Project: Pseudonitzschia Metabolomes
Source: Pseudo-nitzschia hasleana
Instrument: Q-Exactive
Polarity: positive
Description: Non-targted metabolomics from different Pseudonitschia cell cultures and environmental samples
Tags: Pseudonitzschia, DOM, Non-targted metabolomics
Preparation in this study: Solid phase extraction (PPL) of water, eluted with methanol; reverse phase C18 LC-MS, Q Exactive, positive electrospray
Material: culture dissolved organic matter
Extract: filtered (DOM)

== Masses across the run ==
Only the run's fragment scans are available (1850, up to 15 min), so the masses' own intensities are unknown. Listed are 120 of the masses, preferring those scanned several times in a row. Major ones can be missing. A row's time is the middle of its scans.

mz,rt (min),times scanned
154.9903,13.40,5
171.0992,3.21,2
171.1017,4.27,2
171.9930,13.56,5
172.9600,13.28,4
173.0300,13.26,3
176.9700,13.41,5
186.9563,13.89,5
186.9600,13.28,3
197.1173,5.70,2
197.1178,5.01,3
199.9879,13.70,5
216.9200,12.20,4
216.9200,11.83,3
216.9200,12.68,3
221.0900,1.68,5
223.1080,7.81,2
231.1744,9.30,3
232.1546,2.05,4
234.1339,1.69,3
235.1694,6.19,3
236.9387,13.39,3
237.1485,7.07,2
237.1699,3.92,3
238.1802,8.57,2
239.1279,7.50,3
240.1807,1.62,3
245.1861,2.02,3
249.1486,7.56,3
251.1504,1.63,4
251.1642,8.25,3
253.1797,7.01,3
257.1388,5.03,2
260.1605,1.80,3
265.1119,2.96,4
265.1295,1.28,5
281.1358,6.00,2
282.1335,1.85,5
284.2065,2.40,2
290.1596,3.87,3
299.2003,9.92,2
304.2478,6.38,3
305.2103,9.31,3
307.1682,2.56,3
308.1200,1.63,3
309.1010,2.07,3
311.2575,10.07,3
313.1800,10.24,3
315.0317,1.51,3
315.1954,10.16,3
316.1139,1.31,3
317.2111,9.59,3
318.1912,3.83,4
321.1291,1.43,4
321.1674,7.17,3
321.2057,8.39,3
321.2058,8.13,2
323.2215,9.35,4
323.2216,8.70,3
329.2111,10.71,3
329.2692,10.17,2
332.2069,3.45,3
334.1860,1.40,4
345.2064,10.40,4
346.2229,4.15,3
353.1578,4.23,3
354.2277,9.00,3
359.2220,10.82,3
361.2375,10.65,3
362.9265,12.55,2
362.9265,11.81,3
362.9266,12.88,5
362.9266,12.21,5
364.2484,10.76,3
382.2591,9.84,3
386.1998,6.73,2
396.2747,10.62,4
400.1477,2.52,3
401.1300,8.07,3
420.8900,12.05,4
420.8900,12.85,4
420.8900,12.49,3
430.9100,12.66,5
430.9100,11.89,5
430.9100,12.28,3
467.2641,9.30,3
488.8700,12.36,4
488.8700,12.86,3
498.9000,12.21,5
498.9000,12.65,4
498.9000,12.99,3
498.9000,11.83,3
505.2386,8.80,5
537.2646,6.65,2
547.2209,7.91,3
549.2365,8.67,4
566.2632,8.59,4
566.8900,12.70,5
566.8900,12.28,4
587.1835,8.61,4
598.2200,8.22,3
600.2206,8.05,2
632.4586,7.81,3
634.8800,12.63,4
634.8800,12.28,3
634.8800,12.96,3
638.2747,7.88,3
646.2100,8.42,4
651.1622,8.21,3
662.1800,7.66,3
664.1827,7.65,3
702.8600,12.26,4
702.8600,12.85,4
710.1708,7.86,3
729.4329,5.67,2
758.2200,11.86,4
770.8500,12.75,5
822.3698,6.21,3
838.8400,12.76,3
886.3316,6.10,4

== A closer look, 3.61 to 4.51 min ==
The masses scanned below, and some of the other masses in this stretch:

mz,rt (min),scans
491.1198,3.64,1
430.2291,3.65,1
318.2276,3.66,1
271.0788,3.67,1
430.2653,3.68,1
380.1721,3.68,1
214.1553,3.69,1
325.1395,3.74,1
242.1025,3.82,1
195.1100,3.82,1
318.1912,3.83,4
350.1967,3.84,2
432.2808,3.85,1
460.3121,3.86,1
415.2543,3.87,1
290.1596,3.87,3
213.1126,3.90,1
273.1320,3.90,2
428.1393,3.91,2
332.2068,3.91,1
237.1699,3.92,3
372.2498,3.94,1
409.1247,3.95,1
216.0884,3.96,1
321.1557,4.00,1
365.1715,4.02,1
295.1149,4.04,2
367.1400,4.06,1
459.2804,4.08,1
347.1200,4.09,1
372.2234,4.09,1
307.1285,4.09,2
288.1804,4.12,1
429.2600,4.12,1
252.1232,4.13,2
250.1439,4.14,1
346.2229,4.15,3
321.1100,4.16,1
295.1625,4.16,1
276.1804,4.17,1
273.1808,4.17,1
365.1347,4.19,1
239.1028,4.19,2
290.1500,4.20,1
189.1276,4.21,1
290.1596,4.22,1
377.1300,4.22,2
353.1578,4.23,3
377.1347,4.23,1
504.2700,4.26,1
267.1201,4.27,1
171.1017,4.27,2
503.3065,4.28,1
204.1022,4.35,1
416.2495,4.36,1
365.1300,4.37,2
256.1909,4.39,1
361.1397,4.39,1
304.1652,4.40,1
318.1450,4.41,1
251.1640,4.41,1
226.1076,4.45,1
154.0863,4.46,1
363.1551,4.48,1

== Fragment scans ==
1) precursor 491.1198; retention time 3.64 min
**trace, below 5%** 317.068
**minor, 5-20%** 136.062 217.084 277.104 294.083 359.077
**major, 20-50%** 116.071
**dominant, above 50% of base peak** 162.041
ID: Losses from the precursor: C5H8O4 to 359.077. Low-mass fragments fit 162.041 C6H4N5O+, 136.062 C5H6N5+, 116.071 C5H10NO2+. Tentative formulas, best first: C16H23N6O10S+, score 0.28.

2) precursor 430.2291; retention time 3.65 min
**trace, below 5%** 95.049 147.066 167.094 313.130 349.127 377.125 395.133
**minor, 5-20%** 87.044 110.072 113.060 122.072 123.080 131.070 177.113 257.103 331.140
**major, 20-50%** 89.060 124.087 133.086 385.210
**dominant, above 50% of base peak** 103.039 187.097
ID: Low-mass fragments fit 133.086 C6H13O3+, 124.087 C6H10N3+, 103.039 C4H7O3+, 89.060 C4H9O2+, 87.044 C4H7O2+. Often a marker: 133.086 (polyethylene glycol unit), 89.060 (polyethylene glycol unit); isomers are possible.

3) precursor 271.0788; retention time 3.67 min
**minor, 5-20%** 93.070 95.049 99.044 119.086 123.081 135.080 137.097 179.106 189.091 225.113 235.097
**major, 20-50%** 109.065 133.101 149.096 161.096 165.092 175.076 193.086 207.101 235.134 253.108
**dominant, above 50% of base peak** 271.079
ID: Low-mass fragments fit 133.101 C10H13+, 119.086 C9H11+, 109.065 C7H9O+, 95.049 C6H7O+, 93.070 C7H9+.

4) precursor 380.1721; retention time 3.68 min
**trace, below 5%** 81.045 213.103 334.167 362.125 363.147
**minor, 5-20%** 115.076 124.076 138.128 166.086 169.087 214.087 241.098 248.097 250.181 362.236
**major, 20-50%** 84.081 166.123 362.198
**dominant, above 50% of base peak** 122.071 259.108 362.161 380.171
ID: Losses from the precursor: H2O to 362.161. Tentative formulas, best first: C20H22N5O3+, score 0.79. The first would be C20H21N5O3 as [M+H]+. Assuming C20H22N5O3+: fragments: 362.161 C20H20N5O2+, 259.108 C14H15N2O3+, 122.071 C6H8N3+.

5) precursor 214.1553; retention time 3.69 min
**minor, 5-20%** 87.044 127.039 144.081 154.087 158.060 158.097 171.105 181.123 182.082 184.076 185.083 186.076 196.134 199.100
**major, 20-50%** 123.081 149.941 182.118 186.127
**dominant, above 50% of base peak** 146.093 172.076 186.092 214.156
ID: Losses from the precursor: C5H8 to 146.093. Assigned ions: 154.087 C8H12NO2+, 146.093 C5H12N3O2+, 123.081 C8H11O+. C10H20N3O2+; most likely C10H19N3O2 as [M+H]+. No structure assigned.

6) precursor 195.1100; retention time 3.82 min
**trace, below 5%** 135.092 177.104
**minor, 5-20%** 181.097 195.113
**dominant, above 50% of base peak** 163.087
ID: Fragment formulas: 181.097 C9H13N2O2+, 163.087 C9H11N2O+, 135.092 C8H11N2+. C10H15N2O2+; most likely C10H14N2O2 as [M+H]+. No structure assigned.

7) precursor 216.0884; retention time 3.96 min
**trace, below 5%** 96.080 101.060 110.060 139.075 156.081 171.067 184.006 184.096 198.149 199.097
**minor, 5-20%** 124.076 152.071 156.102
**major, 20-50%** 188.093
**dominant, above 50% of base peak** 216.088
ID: Losses from the precursor: CO to 188.093. Low-mass fragments fit 156.102 C8H14NO2+, 156.081 C11H10N+, 152.071 C8H10NO2+, 124.076 C7H10NO+.

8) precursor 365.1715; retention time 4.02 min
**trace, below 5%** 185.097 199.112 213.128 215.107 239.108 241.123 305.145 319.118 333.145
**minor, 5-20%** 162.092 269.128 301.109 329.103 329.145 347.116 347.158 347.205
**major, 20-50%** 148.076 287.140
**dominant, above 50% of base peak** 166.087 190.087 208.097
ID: Losses from the precursor: C8H13NO5 to 162.092. Assigned product ions: 208.097 C11H14NO3+, 166.087 C9H12NO2+. Best ion formula, uncertain: C18H25N2O6+.

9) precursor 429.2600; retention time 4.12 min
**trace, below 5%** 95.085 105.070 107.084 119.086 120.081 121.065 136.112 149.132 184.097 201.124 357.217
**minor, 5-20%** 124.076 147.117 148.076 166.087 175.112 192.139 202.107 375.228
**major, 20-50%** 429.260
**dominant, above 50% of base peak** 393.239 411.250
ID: C21H37N2O7+; most likely C21H36N2O7 as [M+H]+. No structure assigned.

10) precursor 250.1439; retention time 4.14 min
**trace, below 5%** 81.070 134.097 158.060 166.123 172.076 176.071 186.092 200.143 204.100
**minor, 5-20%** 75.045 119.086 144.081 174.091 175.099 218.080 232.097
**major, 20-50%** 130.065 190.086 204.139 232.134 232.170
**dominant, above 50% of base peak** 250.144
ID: Fragment formulas: 232.134 C14H18NO2+, 204.139 C13H18NO+, 190.086 C11H12NO2+. Ion formula C14H20NO3+; adduct and structure open.

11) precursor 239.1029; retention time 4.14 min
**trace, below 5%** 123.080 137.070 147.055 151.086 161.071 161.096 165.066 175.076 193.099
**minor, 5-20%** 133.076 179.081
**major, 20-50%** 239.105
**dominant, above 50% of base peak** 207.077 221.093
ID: Peaks explained: 221.093 C11H13N2O3+, 207.077 C10H11N2O3+, 147.055 C8H7N2O+, 133.076 C8H9N2+. C11H15N2O4+; most likely C11H14N2O4 as [M+H]+. No structure assigned.
Chance of each structure for C11H14N2O4 [M+H]+:
- 3-[5-(3-methoxy-3-oxopropyl)pyrazin-2-yl]propanoic acid, COC(=O)CCc1cnc(CCC(=O)O)cn1 0.17
- not listed 0.83

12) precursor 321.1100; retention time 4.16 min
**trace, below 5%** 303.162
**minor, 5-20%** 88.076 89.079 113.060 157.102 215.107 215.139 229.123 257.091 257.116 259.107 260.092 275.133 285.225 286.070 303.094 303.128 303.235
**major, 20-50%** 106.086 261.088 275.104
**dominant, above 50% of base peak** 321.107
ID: Probably not a sample metabolite as such: calcium adduct ion, CaC12H22N2O4Na+.

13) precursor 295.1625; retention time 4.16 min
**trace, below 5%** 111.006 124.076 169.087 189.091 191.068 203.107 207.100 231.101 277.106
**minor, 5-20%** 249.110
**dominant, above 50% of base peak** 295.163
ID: C13H24N2NaO4+; most likely C13H24N2O4 as [M+Na]+. No structure assigned. Another ion of the same compound would help confirm this.

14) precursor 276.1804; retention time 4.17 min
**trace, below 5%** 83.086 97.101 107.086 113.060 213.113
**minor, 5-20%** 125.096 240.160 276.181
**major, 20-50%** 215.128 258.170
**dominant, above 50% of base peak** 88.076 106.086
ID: Fragments: 258.170 C13H24NO4+, 240.160 C13H22NO3+, 215.128 C11H19O4+, 125.096 C8H13O+, 106.086 C4H12NO2+, 88.076 C4H10NO+. C13H26NO5+; most likely C13H25NO5 as [M+H]+. No structure assigned.
Chance of each structure for C13H25NO5 [M+H]+:
- O=C(O)CCCCCCCC(=O)OCCNCCO (in silico) 0.19
- O=C(O)CCCCCCCC(=O)N(CCO)CCO (in silico) 0.05
- not listed 0.76

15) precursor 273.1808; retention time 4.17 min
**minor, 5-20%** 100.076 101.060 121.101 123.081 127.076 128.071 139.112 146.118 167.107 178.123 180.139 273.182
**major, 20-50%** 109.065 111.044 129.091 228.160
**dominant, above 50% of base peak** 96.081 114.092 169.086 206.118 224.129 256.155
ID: Appears at about the same time as scan 13, and the two masses fit one molecule, C13H24N2O4, as [M+Na]+ there and [M+H]+ here. The ion is then C13H25N2O4+.
Chance of each structure for C13H24N2O4 [M+H]+:
- COC(=O)CCCCCNC(=O)CCCCC(N)=O (in silico) 0.19
- not listed 0.81

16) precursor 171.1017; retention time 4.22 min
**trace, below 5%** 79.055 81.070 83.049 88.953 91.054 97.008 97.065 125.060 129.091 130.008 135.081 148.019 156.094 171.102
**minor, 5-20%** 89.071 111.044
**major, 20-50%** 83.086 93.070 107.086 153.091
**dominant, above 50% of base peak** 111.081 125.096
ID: Fragment formulas: 153.091 C9H13O2+, 125.096 C8H13O+, 111.081 C7H11O+, 107.086 C8H11+, 93.070 C7H9+, 83.086 C6H11+. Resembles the [M+H]+ spectrum of 3-phenyllactic acid (O=C(O)C(O)Cc1ccccc1, m/z 167.0703); the precursor differs by +H4. So [M+H]+ of C9H14O3. Reads as four more hydrogens. Treat the relationship as a lead only.

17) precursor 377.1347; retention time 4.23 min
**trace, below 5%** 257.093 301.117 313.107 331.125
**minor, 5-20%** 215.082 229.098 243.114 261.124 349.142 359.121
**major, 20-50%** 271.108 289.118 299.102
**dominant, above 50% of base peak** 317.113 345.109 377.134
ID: Fragment formulas: 345.109 C17H17N2O6+, 317.113 C16H17N2O5+. Ion formula C18H21N2O7+; adduct and structure open.

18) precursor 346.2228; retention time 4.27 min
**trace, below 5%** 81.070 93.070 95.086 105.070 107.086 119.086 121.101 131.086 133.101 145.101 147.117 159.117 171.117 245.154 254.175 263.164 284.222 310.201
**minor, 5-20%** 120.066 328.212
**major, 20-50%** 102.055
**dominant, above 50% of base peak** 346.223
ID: Assigned product ions: 328.212 C17H30NO5+, 147.117 C11H15+, 120.066 C4H10NO3+, 102.055 C4H8NO2+. C17H32NO6+; most likely C17H31NO6 as [M+H]+. No structure assigned.

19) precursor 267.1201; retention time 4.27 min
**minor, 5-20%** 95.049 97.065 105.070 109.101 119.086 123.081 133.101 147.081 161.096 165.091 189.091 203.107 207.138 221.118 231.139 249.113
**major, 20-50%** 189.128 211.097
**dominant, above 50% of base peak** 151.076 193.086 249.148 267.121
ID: Low-mass fragments fit 123.081 C8H11O+, 109.101 C8H13+, 105.070 C8H9+, 97.065 C6H9O+, 95.049 C6H7O+.

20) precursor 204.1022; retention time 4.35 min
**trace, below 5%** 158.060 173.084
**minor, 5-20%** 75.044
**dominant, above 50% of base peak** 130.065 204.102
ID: Ion formula C12H14NO2+; adduct and structure open.

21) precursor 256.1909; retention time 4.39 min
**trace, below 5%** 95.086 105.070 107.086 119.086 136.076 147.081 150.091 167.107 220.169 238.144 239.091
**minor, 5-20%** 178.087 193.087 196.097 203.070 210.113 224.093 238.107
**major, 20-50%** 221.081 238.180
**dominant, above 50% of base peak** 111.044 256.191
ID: Fragments: 238.180 C14H24NO2+, 111.044 C6H7O2+. Ion formula C14H26NO3+; adduct and structure open.

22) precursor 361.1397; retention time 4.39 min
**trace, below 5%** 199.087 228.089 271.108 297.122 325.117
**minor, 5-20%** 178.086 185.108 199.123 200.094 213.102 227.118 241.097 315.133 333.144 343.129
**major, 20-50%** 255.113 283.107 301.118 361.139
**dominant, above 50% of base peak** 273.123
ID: Fragment formulas: 301.118 C16H17N2O4+, 273.123 C15H17N2O3+, 255.113 C15H15N2O2+. C18H21N2O6+; most likely C18H20N2O6 as [M+H]+. No structure assigned.
Chance of each structure for C18H20N2O6 [M+H]+:
- CC1=C(CCC(=O)O)C(=Cc2[nH]c(C=O)c(C)c2CCC(=O)O)NC1=O (in silico) 0.09
- Cc1c(-c2[nH]c(C=O)c(CCC(=O)O)c2C)[nH]c(C=O)c1CCC(=O)O (in silico) 0.03
- Cc1c(C=O)[nH]c(-c2[nH]c(C=O)c(C)c2CCC(=O)O)c1CCC(=O)O (in silico) 0.03
- not listed 0.85

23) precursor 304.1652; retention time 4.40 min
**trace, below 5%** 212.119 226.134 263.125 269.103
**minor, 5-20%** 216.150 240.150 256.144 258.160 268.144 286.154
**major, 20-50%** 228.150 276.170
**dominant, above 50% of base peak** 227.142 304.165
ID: Assigned ions: 276.170 C15H22N3O2+, 268.144 C16H18N3O+, 240.150 C15H18N3+, 228.150 C14H18N3+. C16H22N3O3+; most likely C16H21N3O3 as [M+H]+. No structure assigned.

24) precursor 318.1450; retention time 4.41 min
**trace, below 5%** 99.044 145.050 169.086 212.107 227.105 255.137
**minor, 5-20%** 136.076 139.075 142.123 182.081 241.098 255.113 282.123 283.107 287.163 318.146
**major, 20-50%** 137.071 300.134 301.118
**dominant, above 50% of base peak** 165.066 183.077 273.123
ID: Assigned ions: 273.123 C15H17N2O3+, 183.077 C8H11N2O3+, 165.066 C8H9N2O2+. Ion formula C16H20N3O4+; adduct and structure open.

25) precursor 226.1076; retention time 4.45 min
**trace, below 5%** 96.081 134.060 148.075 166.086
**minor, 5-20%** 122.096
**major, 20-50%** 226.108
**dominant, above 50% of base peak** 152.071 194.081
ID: Fragment formulas: 194.081 C10H12NO3+, 152.071 C8H10NO2+, 122.096 C8H12N+. C11H16NO4+; most likely C11H15NO4 as [M+H]+. No structure assigned.

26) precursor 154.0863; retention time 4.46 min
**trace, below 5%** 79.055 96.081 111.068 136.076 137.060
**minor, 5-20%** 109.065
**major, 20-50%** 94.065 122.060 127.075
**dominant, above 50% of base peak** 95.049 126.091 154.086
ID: Assigned ions: 127.075 C7H11O2+, 126.091 C7H12NO+, 122.060 C7H8NO+, 109.065 C7H9O+, 95.049 C6H7O+, 94.065 C6H8N+. Ion formula C8H12NO2+; adduct and structure open.

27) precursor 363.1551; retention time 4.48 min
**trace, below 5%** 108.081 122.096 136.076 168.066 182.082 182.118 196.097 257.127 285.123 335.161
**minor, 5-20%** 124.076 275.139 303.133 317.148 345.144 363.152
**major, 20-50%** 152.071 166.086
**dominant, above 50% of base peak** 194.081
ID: Assigned product ions: 345.144 C18H21N2O5+, 303.133 C16H19N2O4+, 275.139 C15H19N2O3+, 194.081 C10H12NO3+, 166.086 C9H12NO2+, 152.071 C8H10NO2+. Best ion formula, uncertain: C18H23N2O6+.

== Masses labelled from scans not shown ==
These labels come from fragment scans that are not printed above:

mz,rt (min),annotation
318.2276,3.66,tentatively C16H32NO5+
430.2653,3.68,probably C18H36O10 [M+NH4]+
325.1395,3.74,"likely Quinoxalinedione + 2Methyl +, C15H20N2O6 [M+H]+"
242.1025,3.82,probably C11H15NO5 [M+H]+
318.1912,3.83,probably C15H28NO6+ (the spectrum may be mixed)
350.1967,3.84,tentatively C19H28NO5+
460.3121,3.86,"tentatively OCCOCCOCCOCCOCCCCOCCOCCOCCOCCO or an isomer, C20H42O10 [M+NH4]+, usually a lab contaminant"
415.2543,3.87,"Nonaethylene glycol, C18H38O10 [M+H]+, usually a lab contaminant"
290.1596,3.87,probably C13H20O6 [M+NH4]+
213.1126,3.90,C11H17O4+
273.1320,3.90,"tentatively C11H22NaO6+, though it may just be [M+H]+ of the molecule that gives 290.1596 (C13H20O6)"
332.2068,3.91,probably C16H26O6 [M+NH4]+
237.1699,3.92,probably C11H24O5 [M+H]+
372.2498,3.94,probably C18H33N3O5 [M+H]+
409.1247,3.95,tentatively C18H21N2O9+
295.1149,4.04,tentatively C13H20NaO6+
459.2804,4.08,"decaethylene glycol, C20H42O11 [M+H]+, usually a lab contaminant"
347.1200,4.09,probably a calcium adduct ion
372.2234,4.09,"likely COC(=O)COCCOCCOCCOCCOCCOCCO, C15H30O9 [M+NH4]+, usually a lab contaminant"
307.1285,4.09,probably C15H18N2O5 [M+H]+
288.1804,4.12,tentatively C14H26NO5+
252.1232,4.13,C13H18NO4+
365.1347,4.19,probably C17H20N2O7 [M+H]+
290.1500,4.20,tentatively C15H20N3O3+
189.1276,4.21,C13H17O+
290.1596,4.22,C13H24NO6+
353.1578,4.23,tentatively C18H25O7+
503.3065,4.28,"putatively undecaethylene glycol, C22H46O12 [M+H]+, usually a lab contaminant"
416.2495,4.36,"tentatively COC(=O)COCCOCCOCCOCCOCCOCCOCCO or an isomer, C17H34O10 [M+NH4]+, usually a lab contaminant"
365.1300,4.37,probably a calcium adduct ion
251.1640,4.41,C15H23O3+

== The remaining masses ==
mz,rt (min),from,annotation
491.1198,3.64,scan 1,no label
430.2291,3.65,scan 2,no label
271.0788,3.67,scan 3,no label
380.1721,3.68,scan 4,no label
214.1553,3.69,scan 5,probably C10H19N3O2 [M+H]+
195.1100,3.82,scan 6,probably C10H14N2O2 [M+H]+
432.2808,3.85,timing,"probably [M+NH4]+ of the molecule that gives 415.2543 (Nonaethylene glycol), usually a lab contaminant"
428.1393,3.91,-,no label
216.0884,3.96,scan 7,no label
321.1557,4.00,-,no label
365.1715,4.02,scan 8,tentatively C18H25N2O6+
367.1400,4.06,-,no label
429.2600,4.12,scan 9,probably C21H36N2O7 [M+H]+
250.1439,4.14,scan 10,C14H20NO3+
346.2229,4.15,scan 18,probably C17H31NO6 [M+H]+
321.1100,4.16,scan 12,probably a calcium adduct ion
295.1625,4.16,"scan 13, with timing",probably [M+Na]+ of the molecule that gives 273.1808 (C13H24N2O4)
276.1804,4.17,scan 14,probably C13H25NO5 [M+H]+
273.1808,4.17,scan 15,probably C13H24N2O4 [M+H]+
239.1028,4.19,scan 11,probably C11H14N2O4 [M+H]+
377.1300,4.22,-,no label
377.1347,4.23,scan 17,C18H21N2O7+
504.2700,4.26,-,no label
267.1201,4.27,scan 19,no label
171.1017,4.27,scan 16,probably C9H14O3 [M+H]+
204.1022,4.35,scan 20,C12H14NO2+
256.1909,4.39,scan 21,C14H26NO3+
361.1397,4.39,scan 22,probably C18H20N2O6 [M+H]+
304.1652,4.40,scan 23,probably C16H21N3O3 [M+H]+
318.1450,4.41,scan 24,C16H20N3O4+
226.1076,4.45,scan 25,probably C11H15NO4 [M+H]+
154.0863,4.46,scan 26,C8H12NO2+
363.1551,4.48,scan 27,tentatively C18H23N2O6+

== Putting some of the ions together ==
- At 3.87 min, 2 masses probably come from one molecule, Nonaethylene glycol (C18H38O10), usually a lab contaminant: 415.2543 [M+H]+ and 432.2808 [M+NH4]+.
- At 4.17 min, 2 masses probably come from one molecule, C13H24N2O4: 273.1808 [M+H]+ and 295.1625 [M+Na]+.